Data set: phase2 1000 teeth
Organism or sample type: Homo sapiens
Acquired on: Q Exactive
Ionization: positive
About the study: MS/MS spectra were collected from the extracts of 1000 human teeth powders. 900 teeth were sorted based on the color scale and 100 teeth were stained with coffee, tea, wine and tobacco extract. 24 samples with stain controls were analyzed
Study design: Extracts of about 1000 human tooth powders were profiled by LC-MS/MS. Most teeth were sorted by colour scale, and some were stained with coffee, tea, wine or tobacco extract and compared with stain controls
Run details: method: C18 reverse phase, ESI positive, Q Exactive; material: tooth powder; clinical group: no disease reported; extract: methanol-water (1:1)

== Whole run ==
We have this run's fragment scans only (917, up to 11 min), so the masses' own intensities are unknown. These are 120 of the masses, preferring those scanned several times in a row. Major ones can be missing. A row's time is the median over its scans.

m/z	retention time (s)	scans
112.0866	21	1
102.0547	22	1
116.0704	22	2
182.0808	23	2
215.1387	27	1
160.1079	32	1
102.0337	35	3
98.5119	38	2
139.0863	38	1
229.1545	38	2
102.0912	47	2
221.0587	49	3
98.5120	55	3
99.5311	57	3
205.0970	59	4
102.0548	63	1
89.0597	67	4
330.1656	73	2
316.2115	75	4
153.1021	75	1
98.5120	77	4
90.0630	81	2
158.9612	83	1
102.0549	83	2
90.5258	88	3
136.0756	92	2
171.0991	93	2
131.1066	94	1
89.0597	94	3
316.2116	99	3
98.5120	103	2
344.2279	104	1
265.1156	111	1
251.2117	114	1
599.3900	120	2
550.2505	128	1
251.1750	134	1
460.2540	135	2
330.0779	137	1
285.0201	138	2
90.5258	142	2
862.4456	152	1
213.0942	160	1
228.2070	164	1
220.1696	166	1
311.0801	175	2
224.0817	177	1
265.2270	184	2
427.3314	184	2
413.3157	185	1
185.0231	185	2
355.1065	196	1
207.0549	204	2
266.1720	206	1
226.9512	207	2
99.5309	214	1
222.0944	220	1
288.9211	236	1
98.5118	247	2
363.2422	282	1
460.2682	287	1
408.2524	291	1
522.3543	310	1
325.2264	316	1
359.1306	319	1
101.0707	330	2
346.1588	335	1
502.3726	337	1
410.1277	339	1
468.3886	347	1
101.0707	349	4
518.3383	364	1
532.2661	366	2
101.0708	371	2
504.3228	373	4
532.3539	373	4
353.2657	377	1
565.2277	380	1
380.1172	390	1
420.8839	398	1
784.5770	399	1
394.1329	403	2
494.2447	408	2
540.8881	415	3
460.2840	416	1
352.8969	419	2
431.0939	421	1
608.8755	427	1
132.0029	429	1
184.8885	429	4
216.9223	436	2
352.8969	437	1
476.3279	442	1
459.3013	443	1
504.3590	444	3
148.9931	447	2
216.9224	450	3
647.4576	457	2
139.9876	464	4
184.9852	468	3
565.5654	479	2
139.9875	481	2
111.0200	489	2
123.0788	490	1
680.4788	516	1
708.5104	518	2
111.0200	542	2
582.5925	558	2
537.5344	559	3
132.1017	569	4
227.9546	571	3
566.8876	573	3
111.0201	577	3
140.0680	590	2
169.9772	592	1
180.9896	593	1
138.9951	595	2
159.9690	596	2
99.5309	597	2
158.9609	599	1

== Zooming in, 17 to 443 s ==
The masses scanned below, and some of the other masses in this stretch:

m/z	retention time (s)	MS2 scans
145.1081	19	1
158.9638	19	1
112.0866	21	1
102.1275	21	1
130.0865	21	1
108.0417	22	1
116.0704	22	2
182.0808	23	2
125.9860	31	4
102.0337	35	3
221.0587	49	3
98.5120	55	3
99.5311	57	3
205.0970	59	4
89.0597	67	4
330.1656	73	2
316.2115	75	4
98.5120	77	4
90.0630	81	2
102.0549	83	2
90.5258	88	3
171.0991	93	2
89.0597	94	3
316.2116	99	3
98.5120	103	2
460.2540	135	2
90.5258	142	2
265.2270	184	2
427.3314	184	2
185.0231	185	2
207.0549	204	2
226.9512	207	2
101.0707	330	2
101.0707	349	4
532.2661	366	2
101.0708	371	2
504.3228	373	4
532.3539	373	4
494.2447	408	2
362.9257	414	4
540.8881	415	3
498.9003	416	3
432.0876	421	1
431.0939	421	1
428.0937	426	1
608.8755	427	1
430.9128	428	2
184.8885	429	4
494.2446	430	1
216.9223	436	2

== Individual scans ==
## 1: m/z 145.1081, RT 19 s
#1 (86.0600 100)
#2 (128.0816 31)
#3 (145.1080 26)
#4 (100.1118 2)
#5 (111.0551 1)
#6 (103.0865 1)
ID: [M+H]+ of C5H12N4O, probably 4-guanidinobutanamide, NC(=O)CCCN=C(N)N. Class: Carboxylic acids and derivatives.
Ranked candidates for C5H12N4O [M+H]+: 4-guanidinobutanamide, NC(=O)CCCN=C(N)N: 0.86; 4-(hydrazinylmethylideneamino)butanamide, NN=CNCCCC(N)=O: 0.04; none of these: 0.10
Fragment ions: 145.1080: C5H13N4O+ (precursor); 128.0816: C5H10N3O+ loss of NH3; 86.0600: C4H8NO+ from *CCCC(N)=O

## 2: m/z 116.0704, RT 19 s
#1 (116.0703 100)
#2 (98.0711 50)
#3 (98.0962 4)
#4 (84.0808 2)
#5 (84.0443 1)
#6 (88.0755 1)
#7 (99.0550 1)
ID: The ion is C5H10NO2+.

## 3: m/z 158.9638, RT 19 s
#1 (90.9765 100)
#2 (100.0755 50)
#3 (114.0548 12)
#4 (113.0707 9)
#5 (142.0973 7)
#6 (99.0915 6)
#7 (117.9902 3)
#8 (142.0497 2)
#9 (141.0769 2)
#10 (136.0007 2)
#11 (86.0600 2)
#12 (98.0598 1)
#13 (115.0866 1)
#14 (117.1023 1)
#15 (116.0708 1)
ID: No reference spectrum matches. No confident formula.

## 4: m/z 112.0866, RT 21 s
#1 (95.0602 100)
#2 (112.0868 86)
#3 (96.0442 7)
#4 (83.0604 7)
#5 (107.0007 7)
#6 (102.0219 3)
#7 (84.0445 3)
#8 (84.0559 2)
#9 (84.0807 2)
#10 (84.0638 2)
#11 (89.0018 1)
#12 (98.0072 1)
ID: [M+H]+ of C5H9N3, probably Histamine, NCCc1c[nH]cn1.
Ranked candidates for C5H9N3 [M+H]+: Histamine, NCCc1c[nH]cn1: 0.81; none of these: 0.19
Fragment ions: 112.0868: C5H10N3+ (precursor); 95.0602: C5H7N2+ loss of NH3; 83.0604: C4H7N2+ loss of CH3N

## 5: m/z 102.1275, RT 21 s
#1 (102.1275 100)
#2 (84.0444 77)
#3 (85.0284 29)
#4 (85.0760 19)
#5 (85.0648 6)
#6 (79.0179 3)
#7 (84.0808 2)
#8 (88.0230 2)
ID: Tentative composition C6H16N+.

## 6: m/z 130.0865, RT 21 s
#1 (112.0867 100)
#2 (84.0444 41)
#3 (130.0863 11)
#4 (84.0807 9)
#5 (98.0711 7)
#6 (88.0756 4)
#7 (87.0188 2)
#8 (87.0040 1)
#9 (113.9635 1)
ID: C6H12NO2+; most likely C6H11NO2 as [M+H]+. No structure assigned.

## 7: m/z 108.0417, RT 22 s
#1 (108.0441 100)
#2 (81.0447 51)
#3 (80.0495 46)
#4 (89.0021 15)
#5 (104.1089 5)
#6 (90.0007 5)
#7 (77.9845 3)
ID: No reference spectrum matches. No confident formula.

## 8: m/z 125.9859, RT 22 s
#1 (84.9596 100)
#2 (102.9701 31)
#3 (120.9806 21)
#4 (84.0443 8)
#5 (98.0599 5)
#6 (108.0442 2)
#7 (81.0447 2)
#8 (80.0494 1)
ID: Reads as calcium adduct ion (CaC3H4NO2+).

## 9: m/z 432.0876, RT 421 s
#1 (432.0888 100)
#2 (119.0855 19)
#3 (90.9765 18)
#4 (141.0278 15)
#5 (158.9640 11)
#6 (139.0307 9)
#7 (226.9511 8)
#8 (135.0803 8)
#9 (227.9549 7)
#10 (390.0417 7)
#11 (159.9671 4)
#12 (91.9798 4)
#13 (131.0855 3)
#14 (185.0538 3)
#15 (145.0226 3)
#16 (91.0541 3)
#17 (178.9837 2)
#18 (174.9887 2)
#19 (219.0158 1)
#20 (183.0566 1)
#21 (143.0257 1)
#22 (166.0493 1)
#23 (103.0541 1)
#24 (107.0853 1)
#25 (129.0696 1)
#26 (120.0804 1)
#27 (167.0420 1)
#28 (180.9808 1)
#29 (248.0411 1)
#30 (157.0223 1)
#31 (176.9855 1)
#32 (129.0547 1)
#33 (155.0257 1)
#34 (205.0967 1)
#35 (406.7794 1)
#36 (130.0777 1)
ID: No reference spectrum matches. No confident formula. Mass differences fit C3H6 to 390.0417.

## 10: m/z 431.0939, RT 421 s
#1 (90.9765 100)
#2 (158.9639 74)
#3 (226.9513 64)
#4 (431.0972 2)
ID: Tentative composition C19H20NaO10+. A better scan would help confirm this. Some main peaks are unassigned, so the spectrum may be mixed.

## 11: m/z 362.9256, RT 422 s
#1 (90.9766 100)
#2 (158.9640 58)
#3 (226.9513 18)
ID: Likely salt cluster ion.

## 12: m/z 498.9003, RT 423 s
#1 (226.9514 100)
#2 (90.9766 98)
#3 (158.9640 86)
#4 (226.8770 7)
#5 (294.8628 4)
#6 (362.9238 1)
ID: Likely salt cluster ion.

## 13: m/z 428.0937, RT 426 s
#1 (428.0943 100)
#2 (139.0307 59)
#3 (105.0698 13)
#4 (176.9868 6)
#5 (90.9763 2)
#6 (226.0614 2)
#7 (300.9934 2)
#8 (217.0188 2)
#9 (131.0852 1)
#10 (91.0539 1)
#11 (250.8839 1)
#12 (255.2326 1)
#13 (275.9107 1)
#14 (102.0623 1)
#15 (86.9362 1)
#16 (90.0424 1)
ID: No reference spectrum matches. No confident formula.

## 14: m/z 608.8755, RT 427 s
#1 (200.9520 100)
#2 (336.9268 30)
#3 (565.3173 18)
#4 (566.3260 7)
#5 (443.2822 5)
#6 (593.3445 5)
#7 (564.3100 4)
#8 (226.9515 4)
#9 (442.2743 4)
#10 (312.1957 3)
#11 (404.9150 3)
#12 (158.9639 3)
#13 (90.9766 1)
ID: Likely inorganic or metal-containing ion.

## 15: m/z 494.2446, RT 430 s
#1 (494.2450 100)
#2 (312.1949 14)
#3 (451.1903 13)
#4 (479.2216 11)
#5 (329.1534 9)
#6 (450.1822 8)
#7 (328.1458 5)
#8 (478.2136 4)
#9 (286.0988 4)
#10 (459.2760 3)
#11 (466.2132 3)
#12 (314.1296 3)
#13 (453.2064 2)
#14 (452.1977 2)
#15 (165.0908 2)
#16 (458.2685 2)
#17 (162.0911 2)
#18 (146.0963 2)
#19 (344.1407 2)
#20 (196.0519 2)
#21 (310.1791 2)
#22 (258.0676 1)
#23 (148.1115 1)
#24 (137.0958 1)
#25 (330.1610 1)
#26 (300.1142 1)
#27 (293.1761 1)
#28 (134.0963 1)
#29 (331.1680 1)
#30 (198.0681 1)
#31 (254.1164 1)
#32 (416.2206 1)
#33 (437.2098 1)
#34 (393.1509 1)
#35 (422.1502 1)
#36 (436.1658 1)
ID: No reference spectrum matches. Tentative formulas, best first: C29H37NO4P+ 0.30. Mass differences fit C2H4 to 466.2132, HCl to 458.2685, C3H6 to 452.1977.

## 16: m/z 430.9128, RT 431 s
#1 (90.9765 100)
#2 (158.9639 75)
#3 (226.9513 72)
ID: Likely salt cluster ion.

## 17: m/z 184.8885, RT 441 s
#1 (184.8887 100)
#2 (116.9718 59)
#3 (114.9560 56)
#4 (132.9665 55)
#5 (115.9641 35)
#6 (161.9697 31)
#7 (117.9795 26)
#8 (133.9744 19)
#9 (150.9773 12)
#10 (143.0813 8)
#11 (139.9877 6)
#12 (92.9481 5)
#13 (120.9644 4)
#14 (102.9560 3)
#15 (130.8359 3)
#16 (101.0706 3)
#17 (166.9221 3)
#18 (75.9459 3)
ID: Likely inorganic or metal-containing ion.

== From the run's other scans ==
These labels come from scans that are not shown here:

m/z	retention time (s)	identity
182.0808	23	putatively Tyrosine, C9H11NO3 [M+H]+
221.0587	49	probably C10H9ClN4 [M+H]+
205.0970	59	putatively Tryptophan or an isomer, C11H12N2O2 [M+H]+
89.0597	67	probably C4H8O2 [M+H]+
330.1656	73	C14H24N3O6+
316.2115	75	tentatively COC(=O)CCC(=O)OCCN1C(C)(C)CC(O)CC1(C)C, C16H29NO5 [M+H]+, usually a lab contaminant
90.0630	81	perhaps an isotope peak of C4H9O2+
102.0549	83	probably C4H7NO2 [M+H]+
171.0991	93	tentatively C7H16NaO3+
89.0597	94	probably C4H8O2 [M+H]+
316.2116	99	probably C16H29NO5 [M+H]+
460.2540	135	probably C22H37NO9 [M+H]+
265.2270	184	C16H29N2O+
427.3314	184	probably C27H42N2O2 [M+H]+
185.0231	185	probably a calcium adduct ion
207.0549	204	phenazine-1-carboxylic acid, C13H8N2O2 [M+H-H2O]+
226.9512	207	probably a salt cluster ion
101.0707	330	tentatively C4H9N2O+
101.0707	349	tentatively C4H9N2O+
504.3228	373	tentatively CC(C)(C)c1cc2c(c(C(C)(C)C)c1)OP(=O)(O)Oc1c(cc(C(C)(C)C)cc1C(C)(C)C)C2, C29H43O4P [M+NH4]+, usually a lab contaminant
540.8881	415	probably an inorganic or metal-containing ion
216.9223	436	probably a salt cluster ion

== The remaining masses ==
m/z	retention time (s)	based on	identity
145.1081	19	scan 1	likely 4-guanidinobutanamide, C5H12N4O [M+H]+
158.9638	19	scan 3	no label
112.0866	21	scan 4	likely Histamine, C5H9N3 [M+H]+
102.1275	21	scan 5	tentatively C6H16N+
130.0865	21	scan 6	probably C6H11NO2 [M+H]+
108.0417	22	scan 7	no label
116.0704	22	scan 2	probably C5H10NO2+
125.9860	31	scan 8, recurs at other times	probably a calcium adduct ion (perhaps background, or a peak's tail)
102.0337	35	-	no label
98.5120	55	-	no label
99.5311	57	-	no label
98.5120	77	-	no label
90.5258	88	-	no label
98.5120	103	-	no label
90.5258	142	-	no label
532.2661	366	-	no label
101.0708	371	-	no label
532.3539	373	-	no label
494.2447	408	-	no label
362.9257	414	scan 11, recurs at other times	probably a salt cluster ion (perhaps background, or a peak's tail)
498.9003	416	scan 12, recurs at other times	probably a salt cluster ion (perhaps background, or a peak's tail)
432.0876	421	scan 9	no label
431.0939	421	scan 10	tentatively C19H20NaO10+ (the spectrum may be mixed)
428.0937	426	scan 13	no label
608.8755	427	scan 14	probably an inorganic or metal-containing ion
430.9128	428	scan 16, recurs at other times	probably a salt cluster ion (perhaps background, or a peak's tail)
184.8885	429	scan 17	probably an inorganic or metal-containing ion
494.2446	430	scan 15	no label